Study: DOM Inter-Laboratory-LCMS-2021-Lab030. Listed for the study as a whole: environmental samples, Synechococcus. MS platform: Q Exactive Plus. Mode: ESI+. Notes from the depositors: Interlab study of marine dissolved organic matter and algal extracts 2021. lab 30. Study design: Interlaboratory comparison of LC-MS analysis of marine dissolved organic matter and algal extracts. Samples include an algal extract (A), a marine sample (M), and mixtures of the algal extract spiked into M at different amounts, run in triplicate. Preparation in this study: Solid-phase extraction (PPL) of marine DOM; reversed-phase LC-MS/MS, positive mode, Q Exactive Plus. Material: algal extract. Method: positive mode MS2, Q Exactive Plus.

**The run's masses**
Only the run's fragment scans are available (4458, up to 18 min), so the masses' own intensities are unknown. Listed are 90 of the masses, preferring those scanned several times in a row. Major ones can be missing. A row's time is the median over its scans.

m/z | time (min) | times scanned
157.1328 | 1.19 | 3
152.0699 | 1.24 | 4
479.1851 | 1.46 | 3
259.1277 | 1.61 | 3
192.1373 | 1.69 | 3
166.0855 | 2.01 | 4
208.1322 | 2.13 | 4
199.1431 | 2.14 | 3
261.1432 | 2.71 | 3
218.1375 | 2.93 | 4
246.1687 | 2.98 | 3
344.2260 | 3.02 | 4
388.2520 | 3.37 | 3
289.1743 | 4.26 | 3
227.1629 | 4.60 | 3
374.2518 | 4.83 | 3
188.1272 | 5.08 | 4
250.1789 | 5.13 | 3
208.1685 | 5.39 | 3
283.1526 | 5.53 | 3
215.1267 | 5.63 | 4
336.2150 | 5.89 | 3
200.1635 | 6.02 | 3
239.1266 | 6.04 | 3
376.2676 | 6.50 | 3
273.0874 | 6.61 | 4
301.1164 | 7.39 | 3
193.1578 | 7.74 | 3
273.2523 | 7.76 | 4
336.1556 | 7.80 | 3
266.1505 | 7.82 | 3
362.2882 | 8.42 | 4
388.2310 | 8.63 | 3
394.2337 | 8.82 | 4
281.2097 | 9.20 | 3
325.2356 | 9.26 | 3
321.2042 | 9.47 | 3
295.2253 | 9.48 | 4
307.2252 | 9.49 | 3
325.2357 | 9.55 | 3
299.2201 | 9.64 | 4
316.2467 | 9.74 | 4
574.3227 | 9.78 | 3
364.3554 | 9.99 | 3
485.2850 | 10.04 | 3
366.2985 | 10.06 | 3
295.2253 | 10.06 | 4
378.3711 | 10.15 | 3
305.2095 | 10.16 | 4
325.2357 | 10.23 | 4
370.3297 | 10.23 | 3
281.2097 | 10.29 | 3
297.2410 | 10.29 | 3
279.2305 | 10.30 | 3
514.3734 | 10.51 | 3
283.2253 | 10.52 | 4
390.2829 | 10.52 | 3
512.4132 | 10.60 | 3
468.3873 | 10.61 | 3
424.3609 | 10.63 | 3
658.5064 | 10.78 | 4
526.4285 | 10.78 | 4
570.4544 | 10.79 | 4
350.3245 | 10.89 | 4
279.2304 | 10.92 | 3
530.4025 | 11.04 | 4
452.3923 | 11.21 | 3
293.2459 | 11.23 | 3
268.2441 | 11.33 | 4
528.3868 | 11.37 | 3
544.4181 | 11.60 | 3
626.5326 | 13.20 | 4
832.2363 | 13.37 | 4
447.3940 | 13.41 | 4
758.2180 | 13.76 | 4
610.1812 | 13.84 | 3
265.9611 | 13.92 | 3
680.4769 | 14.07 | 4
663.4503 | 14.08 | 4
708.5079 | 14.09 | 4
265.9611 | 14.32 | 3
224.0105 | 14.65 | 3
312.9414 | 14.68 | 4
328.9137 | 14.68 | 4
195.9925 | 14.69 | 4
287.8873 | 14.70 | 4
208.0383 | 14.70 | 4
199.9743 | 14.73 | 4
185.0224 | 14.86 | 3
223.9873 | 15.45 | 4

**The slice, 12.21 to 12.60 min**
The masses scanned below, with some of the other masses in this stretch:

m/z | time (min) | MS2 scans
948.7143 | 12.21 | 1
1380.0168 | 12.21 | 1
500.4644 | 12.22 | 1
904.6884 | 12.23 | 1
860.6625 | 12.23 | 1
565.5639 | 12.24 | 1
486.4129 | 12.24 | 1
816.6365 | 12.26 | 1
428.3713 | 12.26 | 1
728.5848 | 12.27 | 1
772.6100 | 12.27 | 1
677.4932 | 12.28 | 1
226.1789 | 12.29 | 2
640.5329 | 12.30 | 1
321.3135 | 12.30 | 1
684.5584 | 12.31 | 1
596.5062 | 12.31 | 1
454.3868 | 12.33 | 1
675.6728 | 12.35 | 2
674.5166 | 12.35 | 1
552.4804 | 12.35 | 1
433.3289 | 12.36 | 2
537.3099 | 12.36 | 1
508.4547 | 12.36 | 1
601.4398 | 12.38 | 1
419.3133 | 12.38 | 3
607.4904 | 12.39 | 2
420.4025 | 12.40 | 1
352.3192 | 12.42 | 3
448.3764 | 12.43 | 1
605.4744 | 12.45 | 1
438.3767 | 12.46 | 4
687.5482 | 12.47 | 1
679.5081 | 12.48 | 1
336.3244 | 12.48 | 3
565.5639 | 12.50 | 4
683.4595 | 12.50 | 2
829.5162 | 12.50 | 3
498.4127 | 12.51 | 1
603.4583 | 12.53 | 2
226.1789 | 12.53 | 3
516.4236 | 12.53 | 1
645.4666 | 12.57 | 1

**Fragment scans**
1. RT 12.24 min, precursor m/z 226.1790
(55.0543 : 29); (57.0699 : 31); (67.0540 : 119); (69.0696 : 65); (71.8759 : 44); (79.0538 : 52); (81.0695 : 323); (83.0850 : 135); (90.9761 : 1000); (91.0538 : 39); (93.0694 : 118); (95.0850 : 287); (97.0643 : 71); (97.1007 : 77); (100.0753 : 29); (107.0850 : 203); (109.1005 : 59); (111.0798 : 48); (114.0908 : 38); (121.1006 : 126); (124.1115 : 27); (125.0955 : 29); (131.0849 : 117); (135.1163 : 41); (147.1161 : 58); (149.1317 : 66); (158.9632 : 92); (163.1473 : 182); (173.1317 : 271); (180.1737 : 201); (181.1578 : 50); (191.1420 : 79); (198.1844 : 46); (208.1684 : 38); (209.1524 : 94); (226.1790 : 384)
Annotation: Ion formula probably C13H24NO2+.
Fragment ions: m/z 67.0540 C5H7+; m/z 69.0696 C5H9+; m/z 79.0538 C6H7+; m/z 81.0695 C6H9+; m/z 83.0850 C6H11+; m/z 93.0694 C7H9+; m/z 95.0850 C7H11+; m/z 97.0643 C6H9O+; m/z 97.1007 C7H13+; m/z 107.0850 C8H11+; m/z 109.1005 C8H13+; m/z 111.0798 C7H11O+; m/z 121.1006 C9H13+; m/z 131.0849 C10H11+; m/z 135.1163 C10H15+ loss of C3H9NO2; m/z 147.1161 C11H15+; m/z 149.1317 C11H17+ loss of C2H7NO2; m/z 163.1473 C12H19+ loss of CH5NO2; m/z 173.1317 C13H17+ loss of 2 H2O + NH3; m/z 180.1737 C12H22N+ loss of CH2O2; m/z 181.1578 C12H21O+ loss of CH3NO; m/z 191.1420 C13H19O+ loss of H2O + NH3; m/z 198.1844 C12H24NO+ loss of CO; m/z 209.1524 C13H21O2+ loss of NH3; m/z 226.1790 precursor

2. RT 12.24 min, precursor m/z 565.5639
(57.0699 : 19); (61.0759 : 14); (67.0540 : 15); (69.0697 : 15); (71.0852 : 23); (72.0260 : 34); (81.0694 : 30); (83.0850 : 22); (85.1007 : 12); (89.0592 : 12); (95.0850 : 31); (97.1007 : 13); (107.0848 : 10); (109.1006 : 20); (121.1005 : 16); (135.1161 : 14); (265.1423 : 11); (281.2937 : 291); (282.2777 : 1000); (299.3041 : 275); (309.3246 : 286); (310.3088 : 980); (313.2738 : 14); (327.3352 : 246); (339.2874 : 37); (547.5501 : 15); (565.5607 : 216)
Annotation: [M+H]+ of C36H72N2O2; probably N-[2-(hexadecanoylamino)ethyl]octadecanamide, CCCCCCCCCCCCCCCCCC(=O)NCCNC(=O)CCCCCCCCCCCCCCC or a near isomer.
Fragment ions: m/z 281.2937 C18H37N2+; m/z 282.2777 C18H36NO+; m/z 299.3041 C18H39N2O+; m/z 309.3246 C20H41N2+; m/z 310.3088 C20H40NO+; m/z 327.3352 C20H43N2O+; m/z 565.5607 precursor

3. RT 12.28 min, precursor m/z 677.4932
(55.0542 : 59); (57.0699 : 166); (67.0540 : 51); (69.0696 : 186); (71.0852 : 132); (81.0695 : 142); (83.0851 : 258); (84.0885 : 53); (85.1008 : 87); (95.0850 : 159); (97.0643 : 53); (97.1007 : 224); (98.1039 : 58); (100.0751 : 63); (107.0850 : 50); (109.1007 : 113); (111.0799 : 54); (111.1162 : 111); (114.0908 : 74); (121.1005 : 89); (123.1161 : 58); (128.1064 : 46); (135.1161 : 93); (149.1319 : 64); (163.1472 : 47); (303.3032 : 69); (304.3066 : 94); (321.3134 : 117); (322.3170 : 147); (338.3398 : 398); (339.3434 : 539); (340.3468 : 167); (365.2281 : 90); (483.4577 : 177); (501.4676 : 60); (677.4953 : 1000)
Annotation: Small ions: 163.1472 C12H19+, 149.1319 C11H17+, 135.1161 C10H15+, 128.1064 C7H14NO+, 123.1161 C9H15+, 121.1005 C9H13+, 114.0908 C6H12NO+, 111.1162 C8H15+, 111.0799 C7H11O+, 109.1007 C8H13+, 107.0850 C8H11+, 100.0751 C5H10NO+, 97.1007 C7H13+, 97.0643 C6H9O+, 95.0850 C7H11+, 85.1008 C6H13+, 83.0851 C6H11+, 81.0695 C6H9+, 71.0852 C5H11+, 69.0696 C5H9+, 67.0540 C5H7+, 57.0699 C4H9+, 55.0542 C4H7+.

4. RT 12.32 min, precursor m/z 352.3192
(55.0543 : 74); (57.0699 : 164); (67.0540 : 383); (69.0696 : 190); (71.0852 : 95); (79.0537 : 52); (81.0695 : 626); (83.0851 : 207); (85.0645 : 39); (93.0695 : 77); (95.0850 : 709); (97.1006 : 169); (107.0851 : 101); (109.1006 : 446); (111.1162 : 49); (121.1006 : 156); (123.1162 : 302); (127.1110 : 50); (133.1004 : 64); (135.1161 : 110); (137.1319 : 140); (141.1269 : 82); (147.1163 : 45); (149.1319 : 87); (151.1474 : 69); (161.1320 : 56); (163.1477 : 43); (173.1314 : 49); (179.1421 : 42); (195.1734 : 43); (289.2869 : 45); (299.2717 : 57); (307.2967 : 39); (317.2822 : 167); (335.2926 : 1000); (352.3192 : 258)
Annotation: Tentatively the lipid FA 22:3 (C22H38O2, [M+NH4]+).
Fragment ions: m/z 55.0543 C4H7+; m/z 57.0699 C4H9+; m/z 67.0540 C5H7+; m/z 69.0696 C5H9+; m/z 71.0852 C5H11+; m/z 79.0537 C6H7+; m/z 81.0695 C6H9+; m/z 83.0851 C6H11+; m/z 93.0695 C7H9+; m/z 95.0850 C7H11+; m/z 97.1006 C7H13+; m/z 107.0851 C8H11+; m/z 109.1006 C8H13+; m/z 111.1162 C8H15+; m/z 121.1006 C9H13+; m/z 123.1162 C9H15+; m/z 127.1110 C8H15O+; m/z 133.1004 C10H13+; m/z 135.1161 C10H15+; m/z 137.1319 C10H17+; m/z 141.1269 C9H17O+; m/z 147.1163 C11H15+; m/z 149.1319 C11H17+; m/z 151.1474 C11H19+; m/z 161.1320 C12H17+; m/z 163.1477 C12H19+; m/z 173.1314 C13H17+; m/z 179.1421 C12H19O+; m/z 195.1734 C13H23O+; m/z 289.2869 C21H37+ loss of CH5NO2; m/z 299.2717 C22H35+ loss of 2 H2O + NH3; m/z 317.2822 C22H37O+ loss of H2O + NH3; m/z 335.2926 C22H39O2+ loss of NH3; m/z 352.3192 precursor

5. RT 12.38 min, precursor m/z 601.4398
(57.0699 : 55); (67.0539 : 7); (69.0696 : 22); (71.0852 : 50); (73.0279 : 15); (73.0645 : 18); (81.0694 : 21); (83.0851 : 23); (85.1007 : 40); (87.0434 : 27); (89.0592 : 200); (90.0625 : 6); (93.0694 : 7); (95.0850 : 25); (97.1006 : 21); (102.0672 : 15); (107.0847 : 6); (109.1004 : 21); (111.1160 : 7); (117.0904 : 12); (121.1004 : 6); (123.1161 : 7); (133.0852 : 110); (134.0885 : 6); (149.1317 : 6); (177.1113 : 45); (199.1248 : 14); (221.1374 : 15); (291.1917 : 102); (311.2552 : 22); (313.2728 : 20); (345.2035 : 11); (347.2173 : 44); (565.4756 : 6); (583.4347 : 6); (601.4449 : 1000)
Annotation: Small ions: 133.0852 C6H13O3+, 117.0904 C6H13O2+, 109.1004 C8H13+, 97.1006 C7H13+, 95.0850 C7H11+, 89.0592 C4H9O2+, 87.0434 C4H7O2+, 85.1007 C6H13+, 83.0851 C6H11+, 81.0694 C6H9+, 73.0645 C4H9O+, 73.0279 C3H5O2+, 71.0852 C5H11+, 69.0696 C5H9+, 57.0699 C4H9+.

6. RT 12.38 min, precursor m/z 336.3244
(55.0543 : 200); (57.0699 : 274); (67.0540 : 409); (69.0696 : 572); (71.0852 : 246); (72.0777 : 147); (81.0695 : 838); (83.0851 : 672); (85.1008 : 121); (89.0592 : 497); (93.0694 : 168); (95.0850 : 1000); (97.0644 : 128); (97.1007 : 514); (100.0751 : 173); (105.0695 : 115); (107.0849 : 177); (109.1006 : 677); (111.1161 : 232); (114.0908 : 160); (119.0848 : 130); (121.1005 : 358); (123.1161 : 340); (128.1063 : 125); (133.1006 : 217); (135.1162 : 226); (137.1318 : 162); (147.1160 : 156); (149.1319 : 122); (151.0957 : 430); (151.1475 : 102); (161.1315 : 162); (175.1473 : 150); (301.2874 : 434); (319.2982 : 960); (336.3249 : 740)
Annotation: Tentatively the lipid FA 22:2 amide (C22H41NO, [M+H]+).
Fragment ions: m/z 55.0543 C4H7+; m/z 57.0699 C4H9+; m/z 67.0540 C5H7+; m/z 69.0696 C5H9+; m/z 71.0852 C5H11+; m/z 81.0695 C6H9+; m/z 83.0851 C6H11+; m/z 85.1008 C6H13+; m/z 93.0694 C7H9+; m/z 95.0850 C7H11+; m/z 97.0644 C6H9O+; m/z 97.1007 C7H13+; m/z 100.0751 C5H10NO+; m/z 105.0695 C8H9+; m/z 107.0849 C8H11+; m/z 109.1006 C8H13+; m/z 111.1161 C8H15+; m/z 114.0908 C6H12NO+; m/z 119.0848 C9H11+; m/z 121.1005 C9H13+; m/z 123.1161 C9H15+; m/z 128.1063 C7H14NO+; m/z 133.1006 C10H13+; m/z 135.1162 C10H15+; m/z 137.1318 C10H17+; m/z 147.1160 C11H15+; m/z 149.1319 C11H17+; m/z 151.1475 C11H19+; m/z 161.1315 C12H17+; m/z 175.1473 C13H19+; m/z 301.2874 C22H37+ loss of H2O + NH3; m/z 319.2982 C22H39O+ loss of NH3; m/z 336.3249 precursor

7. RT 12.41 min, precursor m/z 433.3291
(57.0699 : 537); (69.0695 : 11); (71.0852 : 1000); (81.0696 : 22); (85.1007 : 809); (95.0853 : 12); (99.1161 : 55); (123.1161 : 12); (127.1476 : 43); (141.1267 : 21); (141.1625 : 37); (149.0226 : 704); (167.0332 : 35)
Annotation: Ion C27H45O4+, likely [M+H]+ of C27H44O4; structure open. Class: Benzene and substituted derivatives.
Fragment ions: m/z 57.0699 C4H9+; m/z 71.0852 C5H11+; m/z 85.1007 C6H13+; m/z 99.1161 C7H15+; m/z 127.1476 C9H19+; m/z 149.0226 C8H5O3+
Candidates for C27H44O4 [M+H]+, with the chance of each: CC(C)CCCCCCCOC(=O)c1ccccc1C(=O)OCCCCCCC(C)C, p=0.14; 2-O-decyl 1-O-nonyl benzene-1,2-dicarboxylate, CCCCCCCCCCOC(=O)c1ccccc1C(=O)OCCCCCCCCC, p=0.09; not listed, p=0.77

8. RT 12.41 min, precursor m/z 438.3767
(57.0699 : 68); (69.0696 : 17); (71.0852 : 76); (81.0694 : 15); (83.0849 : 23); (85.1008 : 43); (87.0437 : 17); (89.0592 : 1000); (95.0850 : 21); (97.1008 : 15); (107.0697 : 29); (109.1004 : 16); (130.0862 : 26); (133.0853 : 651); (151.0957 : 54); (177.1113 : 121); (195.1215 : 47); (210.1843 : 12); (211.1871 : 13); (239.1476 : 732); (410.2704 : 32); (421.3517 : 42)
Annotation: Ion C23H52NO6+, likely [M+NH4]+ of C23H48O6; structure open.
Fragment ions: m/z 57.0699 C4H9+; m/z 71.0852 C5H11+; m/z 85.1008 C6H13+; m/z 151.0957 C6H15O4+; m/z 195.1215 C8H19O5+; m/z 239.1476 C10H23O6+
Candidates for C23H48O6 [M+NH4]+, with the chance of each: 2-[2-[2-[2-(2-tridecoxyethoxy)ethoxy]ethoxy]ethoxy]ethanol, CCCCCCCCCCCCCOCCOCCOCCOCCOCCO, p=0.20; CCCCCCCCCCCC(C)OCCOCCOCCOCCOCCO (in silico), p=0.11; not listed, p=0.69

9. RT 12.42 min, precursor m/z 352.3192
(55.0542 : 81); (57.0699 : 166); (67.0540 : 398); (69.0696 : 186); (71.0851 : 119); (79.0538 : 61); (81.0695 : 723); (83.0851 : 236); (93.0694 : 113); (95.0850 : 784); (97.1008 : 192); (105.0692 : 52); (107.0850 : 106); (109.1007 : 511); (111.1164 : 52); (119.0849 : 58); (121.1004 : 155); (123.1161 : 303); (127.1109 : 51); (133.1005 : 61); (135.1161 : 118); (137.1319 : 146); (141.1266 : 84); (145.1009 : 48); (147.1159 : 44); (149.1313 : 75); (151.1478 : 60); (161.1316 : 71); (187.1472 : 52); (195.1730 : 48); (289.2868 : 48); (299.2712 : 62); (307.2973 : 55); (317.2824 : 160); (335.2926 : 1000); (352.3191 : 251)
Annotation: Tentatively the lipid FA 22:3 (C22H38O2, [M+NH4]+).
Fragment ions: m/z 55.0542 C4H7+; m/z 57.0699 C4H9+; m/z 67.0540 C5H7+; m/z 69.0696 C5H9+; m/z 71.0851 C5H11+; m/z 79.0538 C6H7+; m/z 81.0695 C6H9+; m/z 83.0851 C6H11+; m/z 93.0694 C7H9+; m/z 95.0850 C7H11+; m/z 97.1008 C7H13+; m/z 105.0692 C8H9+; m/z 107.0850 C8H11+; m/z 109.1007 C8H13+; m/z 111.1164 C8H15+; m/z 119.0849 C9H11+; m/z 121.1004 C9H13+; m/z 123.1161 C9H15+; m/z 127.1109 C8H15O+; m/z 133.1005 C10H13+; m/z 135.1161 C10H15+; m/z 137.1319 C10H17+; m/z 141.1266 C9H17O+; m/z 145.1009 C11H13+; m/z 147.1159 C11H15+; m/z 149.1313 C11H17+; m/z 151.1478 C11H19+; m/z 161.1316 C12H17+; m/z 187.1472 C14H19+; m/z 195.1730 C13H23O+; m/z 289.2868 C21H37+ loss of CH5NO2; m/z 299.2712 C22H35+ loss of 2 H2O + NH3; m/z 307.2973 C21H39O+ loss of CH3NO; m/z 317.2824 C22H37O+ loss of H2O + NH3; m/z 335.2926 C22H39O2+ loss of NH3; m/z 352.3191 precursor

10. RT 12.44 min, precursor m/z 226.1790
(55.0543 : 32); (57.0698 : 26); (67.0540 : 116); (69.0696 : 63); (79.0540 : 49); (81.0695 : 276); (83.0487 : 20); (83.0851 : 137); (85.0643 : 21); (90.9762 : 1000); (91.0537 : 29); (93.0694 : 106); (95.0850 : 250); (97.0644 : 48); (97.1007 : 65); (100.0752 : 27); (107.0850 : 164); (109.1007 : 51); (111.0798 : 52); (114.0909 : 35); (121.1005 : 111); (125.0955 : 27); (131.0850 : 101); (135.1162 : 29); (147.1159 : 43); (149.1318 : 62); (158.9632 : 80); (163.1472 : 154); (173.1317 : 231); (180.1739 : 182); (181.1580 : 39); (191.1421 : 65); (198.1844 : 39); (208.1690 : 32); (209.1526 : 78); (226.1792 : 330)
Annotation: Ion formula probably C13H24NO2+.
Fragment ions: m/z 67.0540 C5H7+; m/z 69.0696 C5H9+; m/z 79.0540 C6H7+; m/z 81.0695 C6H9+; m/z 83.0851 C6H11+; m/z 93.0694 C7H9+; m/z 95.0850 C7H11+; m/z 97.0644 C6H9O+; m/z 97.1007 C7H13+; m/z 107.0850 C8H11+; m/z 109.1007 C8H13+; m/z 111.0798 C7H11O+; m/z 121.1005 C9H13+; m/z 131.0850 C10H11+; m/z 147.1159 C11H15+; m/z 149.1318 C11H17+ loss of C2H7NO2; m/z 163.1472 C12H19+ loss of CH5NO2; m/z 173.1317 C13H17+ loss of 2 H2O + NH3; m/z 180.1739 C12H22N+ loss of CH2O2; m/z 191.1421 C13H19O+ loss of H2O + NH3; m/z 209.1526 C13H21O2+ loss of NH3; m/z 226.1792 precursor

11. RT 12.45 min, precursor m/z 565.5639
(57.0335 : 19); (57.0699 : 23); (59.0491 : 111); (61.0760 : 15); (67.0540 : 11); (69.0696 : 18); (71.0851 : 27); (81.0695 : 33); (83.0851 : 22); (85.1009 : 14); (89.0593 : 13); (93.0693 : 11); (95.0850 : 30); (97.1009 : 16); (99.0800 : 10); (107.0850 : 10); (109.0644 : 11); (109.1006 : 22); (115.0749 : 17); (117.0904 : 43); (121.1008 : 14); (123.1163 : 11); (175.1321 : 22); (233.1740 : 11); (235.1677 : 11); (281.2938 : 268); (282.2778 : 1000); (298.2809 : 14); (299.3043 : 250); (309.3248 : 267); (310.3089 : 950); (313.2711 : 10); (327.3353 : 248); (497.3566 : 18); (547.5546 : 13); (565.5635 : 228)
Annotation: [M+H]+ of C36H72N2O2; probably N-[2-(hexadecanoylamino)ethyl]octadecanamide, CCCCCCCCCCCCCCCCCC(=O)NCCNC(=O)CCCCCCCCCCCCCCC or a near isomer.
Fragment ions: m/z 59.0491 C3H7O+; m/z 117.0904 C6H13O2+; m/z 281.2938 C18H37N2+; m/z 282.2778 C18H36NO+; m/z 299.3043 C18H39N2O+; m/z 309.3248 C20H41N2+; m/z 310.3089 C20H40NO+; m/z 327.3353 C20H43N2O+; m/z 565.5635 precursor

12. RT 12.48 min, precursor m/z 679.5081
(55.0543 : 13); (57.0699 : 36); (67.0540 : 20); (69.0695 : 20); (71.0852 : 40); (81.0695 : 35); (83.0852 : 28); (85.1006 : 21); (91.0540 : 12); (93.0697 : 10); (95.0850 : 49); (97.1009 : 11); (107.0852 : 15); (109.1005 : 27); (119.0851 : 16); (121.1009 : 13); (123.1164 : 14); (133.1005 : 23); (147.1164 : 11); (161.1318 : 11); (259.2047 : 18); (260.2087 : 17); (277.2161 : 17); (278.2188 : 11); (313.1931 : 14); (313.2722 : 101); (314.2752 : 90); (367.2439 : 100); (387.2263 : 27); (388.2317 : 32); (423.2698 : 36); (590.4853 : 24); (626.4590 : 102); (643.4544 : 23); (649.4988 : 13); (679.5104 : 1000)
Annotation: Ion formula probably C38H72NaO8+. This spectrum alone may not be enough to confirm it.
Fragment ions: m/z 55.0543 C4H7+; m/z 57.0699 C4H9+; m/z 67.0540 C5H7+; m/z 69.0695 C5H9+; m/z 71.0852 C5H11+; m/z 81.0695 C6H9+; m/z 83.0852 C6H11+; m/z 85.1006 C6H13+; m/z 91.0540 C7H7+; m/z 93.0697 C7H9+; m/z 95.0850 C7H11+; m/z 97.1009 C7H13+; m/z 107.0852 C8H11+; m/z 109.1005 C8H13+; m/z 119.0851 C9H11+; m/z 121.1009 C9H13+; m/z 123.1164 C9H15+; m/z 133.1005 C10H13+; m/z 147.1164 C11H15+; m/z 161.1318 C12H17+; m/z 259.2047 C18H27O+; m/z 313.2722 C19H37O3+; m/z 367.2439 C19H36NaO5+; m/z 423.2698 C22H40NaO6+; m/z 649.4988 C37H70NaO7+ loss of CH2O; m/z 679.5104 precursor

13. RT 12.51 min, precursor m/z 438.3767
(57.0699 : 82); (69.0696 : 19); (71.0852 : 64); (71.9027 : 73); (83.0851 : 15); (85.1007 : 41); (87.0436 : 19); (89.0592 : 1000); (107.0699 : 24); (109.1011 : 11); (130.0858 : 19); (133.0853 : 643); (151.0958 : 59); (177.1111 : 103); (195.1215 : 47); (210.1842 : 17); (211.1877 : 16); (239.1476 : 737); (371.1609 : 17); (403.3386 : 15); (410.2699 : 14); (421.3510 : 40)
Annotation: Ion C23H52NO6+, likely [M+NH4]+ of C23H48O6; structure open. Class: Organooxygen compounds.
Fragment ions: m/z 57.0699 C4H9+; m/z 71.0852 C5H11+; m/z 85.1007 C6H13+; m/z 151.0958 C6H15O4+; m/z 195.1215 C8H19O5+; m/z 239.1476 C10H23O6+
Candidates for C23H48O6 [M+NH4]+, with the chance of each: 2-[2-[2-[2-(2-tridecoxyethoxy)ethoxy]ethoxy]ethoxy]ethanol, CCCCCCCCCCCCCOCCOCCOCCOCCOCCO, p=0.20; CCCCCCCCCCCC(C)OCCOCCOCCOCCOCCO (in silico), p=0.11; not listed, p=0.69

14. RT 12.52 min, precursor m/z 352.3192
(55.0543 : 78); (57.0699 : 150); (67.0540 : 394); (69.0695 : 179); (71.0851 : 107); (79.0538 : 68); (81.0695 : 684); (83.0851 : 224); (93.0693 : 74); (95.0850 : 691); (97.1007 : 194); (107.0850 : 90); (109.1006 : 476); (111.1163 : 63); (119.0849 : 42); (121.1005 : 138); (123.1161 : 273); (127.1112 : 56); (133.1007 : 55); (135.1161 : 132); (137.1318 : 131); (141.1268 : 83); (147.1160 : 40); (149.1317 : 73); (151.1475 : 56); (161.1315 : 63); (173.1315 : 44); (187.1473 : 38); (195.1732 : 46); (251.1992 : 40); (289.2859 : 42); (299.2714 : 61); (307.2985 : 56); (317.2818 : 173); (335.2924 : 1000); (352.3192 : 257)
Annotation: Tentatively the lipid FA 22:3 (C22H38O2, [M+NH4]+).
Fragment ions: m/z 55.0543 C4H7+; m/z 57.0699 C4H9+; m/z 67.0540 C5H7+; m/z 69.0695 C5H9+; m/z 71.0851 C5H11+; m/z 79.0538 C6H7+; m/z 81.0695 C6H9+; m/z 83.0851 C6H11+; m/z 93.0693 C7H9+; m/z 95.0850 C7H11+; m/z 97.1007 C7H13+; m/z 107.0850 C8H11+; m/z 109.1006 C8H13+; m/z 111.1163 C8H15+; m/z 119.0849 C9H11+; m/z 121.1005 C9H13+; m/z 123.1161 C9H15+; m/z 127.1112 C8H15O+; m/z 133.1007 C10H13+; m/z 135.1161 C10H15+; m/z 137.1318 C10H17+; m/z 141.1268 C9H17O+; m/z 147.1160 C11H15+; m/z 149.1317 C11H17+; m/z 151.1475 C11H19+; m/z 161.1315 C12H17+; m/z 173.1315 C13H17+; m/z 195.1732 C13H23O+; m/z 251.1992 C16H27O2+; m/z 299.2714 C22H35+ loss of 2 H2O + NH3; m/z 307.2985 C21H39O+ loss of CH3NO; m/z 317.2818 C22H37O+ loss of H2O + NH3; m/z 335.2924 C22H39O2+ loss of NH3; m/z 352.3192 precursor

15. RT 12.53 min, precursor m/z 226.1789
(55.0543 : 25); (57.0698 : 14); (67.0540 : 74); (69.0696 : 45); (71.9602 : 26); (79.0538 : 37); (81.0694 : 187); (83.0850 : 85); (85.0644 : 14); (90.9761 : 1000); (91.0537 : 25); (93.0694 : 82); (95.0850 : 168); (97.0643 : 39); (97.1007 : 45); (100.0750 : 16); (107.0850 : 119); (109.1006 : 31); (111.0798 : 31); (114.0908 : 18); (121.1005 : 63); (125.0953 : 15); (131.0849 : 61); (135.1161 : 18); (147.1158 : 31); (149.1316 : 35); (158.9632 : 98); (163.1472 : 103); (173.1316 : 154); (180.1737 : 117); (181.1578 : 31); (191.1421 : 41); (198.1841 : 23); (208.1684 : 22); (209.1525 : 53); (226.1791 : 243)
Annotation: Ion formula probably C13H24NO2+.

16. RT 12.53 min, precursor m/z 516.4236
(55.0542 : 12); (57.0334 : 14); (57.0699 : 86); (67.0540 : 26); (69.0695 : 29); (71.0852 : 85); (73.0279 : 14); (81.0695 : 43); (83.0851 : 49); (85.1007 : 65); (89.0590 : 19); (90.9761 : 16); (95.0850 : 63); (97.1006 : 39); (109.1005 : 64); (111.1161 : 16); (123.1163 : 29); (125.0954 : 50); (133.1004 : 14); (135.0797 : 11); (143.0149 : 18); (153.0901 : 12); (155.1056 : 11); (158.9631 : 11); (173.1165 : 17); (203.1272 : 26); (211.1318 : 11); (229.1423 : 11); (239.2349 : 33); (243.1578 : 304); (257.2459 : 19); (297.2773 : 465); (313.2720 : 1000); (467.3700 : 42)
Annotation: Ion formula probably C29H58NO6+.
Fragment ions: m/z 57.0699 C4H9+; m/z 71.0852 C5H11+; m/z 81.0695 C6H9+; m/z 83.0851 C6H11+; m/z 85.1007 C6H13+; m/z 95.0850 C7H11+; m/z 109.1005 C8H13+; m/z 125.0954 C8H13O+; m/z 243.1578 C13H23O4+; m/z 297.2773 C19H37O2+; m/z 313.2720 C19H37O3+; m/z 467.3700 C28H51O5+

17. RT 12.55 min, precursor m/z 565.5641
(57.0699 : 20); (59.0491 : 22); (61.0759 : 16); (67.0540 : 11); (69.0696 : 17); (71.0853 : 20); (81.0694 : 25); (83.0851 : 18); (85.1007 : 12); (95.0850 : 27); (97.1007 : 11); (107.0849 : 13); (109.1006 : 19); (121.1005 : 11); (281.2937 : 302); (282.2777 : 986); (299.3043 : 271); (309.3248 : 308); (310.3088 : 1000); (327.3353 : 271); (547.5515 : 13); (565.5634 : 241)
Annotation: [M+H]+ of C36H72N2O2; probably N-[2-(hexadecanoylamino)ethyl]octadecanamide, CCCCCCCCCCCCCCCCCC(=O)NCCNC(=O)CCCCCCCCCCCCCCC or a near isomer.
Fragment ions: m/z 281.2937 C18H37N2+; m/z 282.2777 C18H36NO+; m/z 299.3043 C18H39N2O+; m/z 309.3248 C20H41N2+; m/z 310.3088 C20H40NO+; m/z 327.3353 C20H43N2O+; m/z 565.5634 precursor

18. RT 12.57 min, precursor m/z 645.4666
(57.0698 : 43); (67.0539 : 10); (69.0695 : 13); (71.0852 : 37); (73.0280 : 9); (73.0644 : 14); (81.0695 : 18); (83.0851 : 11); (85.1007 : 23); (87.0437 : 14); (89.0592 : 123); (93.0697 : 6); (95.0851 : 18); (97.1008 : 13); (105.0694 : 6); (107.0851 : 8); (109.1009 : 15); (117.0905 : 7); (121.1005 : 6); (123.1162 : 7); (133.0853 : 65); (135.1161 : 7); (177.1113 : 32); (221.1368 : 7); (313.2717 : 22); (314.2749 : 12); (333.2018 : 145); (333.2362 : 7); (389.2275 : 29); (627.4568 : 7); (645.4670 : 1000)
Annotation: Ion C37H66NaO7+, likely [M+Na]+ of C37H66O7; structure open.
Fragment ions: m/z 57.0698 C4H9+; m/z 67.0539 C5H7+; m/z 69.0695 C5H9+; m/z 71.0852 C5H11+; m/z 73.0280 C3H5O2+; m/z 73.0644 C4H9O+; m/z 81.0695 C6H9+; m/z 83.0851 C6H11+; m/z 85.1007 C6H13+; m/z 87.0437 C4H7O2+; m/z 93.0697 C7H9+; m/z 95.0851 C7H11+; m/z 97.1008 C7H13+; m/z 105.0694 C8H9+; m/z 107.0851 C8H11+; m/z 109.1009 C8H13+; m/z 117.0905 C6H13O2+; m/z 121.1005 C9H13+; m/z 123.1162 C9H15+; m/z 135.1161 C10H15+; m/z 313.2717 C19H37O3+; m/z 333.2018 C18H30NaO4+; m/z 389.2275 C21H34NaO5+; m/z 627.4568 C37H64NaO6+ loss of H2O; m/z 645.4670 precursor

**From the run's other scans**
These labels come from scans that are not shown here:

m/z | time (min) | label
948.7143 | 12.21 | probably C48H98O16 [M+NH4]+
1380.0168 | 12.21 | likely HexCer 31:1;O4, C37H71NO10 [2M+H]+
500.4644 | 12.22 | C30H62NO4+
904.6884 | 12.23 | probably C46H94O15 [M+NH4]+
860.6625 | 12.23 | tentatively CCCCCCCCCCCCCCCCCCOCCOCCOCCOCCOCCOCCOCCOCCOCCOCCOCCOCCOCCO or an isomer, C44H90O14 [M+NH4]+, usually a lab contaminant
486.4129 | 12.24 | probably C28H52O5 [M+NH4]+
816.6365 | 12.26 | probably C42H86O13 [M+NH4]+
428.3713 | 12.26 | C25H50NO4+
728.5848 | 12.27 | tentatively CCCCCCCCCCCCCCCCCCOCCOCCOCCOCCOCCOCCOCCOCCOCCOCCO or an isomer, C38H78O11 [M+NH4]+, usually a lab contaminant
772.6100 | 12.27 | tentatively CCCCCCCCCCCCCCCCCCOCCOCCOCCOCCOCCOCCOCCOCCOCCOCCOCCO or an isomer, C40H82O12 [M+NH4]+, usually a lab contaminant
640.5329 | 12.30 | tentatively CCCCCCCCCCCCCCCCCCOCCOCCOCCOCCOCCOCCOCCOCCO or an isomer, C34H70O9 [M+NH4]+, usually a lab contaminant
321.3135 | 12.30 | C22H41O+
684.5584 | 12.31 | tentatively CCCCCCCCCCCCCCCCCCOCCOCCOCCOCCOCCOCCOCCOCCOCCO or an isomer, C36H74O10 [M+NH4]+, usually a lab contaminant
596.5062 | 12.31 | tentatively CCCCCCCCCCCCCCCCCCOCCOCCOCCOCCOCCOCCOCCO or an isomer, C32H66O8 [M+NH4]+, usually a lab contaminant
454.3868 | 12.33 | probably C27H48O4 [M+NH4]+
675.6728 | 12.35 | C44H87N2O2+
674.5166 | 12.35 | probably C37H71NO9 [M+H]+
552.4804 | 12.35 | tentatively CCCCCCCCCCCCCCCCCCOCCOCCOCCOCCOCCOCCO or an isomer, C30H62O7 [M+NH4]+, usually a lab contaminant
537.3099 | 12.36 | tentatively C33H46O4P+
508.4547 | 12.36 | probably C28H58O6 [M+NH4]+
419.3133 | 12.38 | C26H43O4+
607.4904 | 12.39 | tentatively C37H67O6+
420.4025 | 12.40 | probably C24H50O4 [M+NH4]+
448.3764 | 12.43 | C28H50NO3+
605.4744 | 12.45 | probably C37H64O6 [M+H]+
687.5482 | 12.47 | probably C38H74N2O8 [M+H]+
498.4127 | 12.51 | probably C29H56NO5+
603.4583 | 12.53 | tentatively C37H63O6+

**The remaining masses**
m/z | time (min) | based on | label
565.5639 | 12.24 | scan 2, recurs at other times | likely N-[2-(hexadecanoylamino)ethyl]octadecanamide or an isomer, C36H72N2O2 [M+H]+, usually a lab contaminant (perhaps background, or a peak's tail)
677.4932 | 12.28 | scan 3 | no label
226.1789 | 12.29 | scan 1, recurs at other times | tentatively C13H24NO2+ (perhaps background, or a peak's tail)
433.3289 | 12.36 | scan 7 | probably C27H44O4 [M+H]+
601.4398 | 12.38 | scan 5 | no label
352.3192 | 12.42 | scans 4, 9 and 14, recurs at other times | tentatively FA 22:3, C22H38O2 [M+NH4]+ (perhaps background, or a peak's tail)
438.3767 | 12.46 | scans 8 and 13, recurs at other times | probably C23H48O6 [M+NH4]+ (perhaps background, or a peak's tail)
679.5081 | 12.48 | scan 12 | tentatively C38H72NaO8+
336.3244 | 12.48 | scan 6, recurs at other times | tentatively FA 22:2 amide, C22H41NO [M+H]+, usually a lab contaminant (perhaps background, or a peak's tail)
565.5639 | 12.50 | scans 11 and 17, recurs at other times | likely N-[2-(hexadecanoylamino)ethyl]octadecanamide or an isomer, C36H72N2O2 [M+H]+, usually a lab contaminant (perhaps background, or a peak's tail)
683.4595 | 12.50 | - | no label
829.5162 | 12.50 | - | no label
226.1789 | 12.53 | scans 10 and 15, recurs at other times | tentatively C13H24NO2+ (perhaps background, or a peak's tail)
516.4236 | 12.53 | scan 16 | tentatively C29H58NO6+
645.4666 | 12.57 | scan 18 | probably C37H66O7 [M+Na]+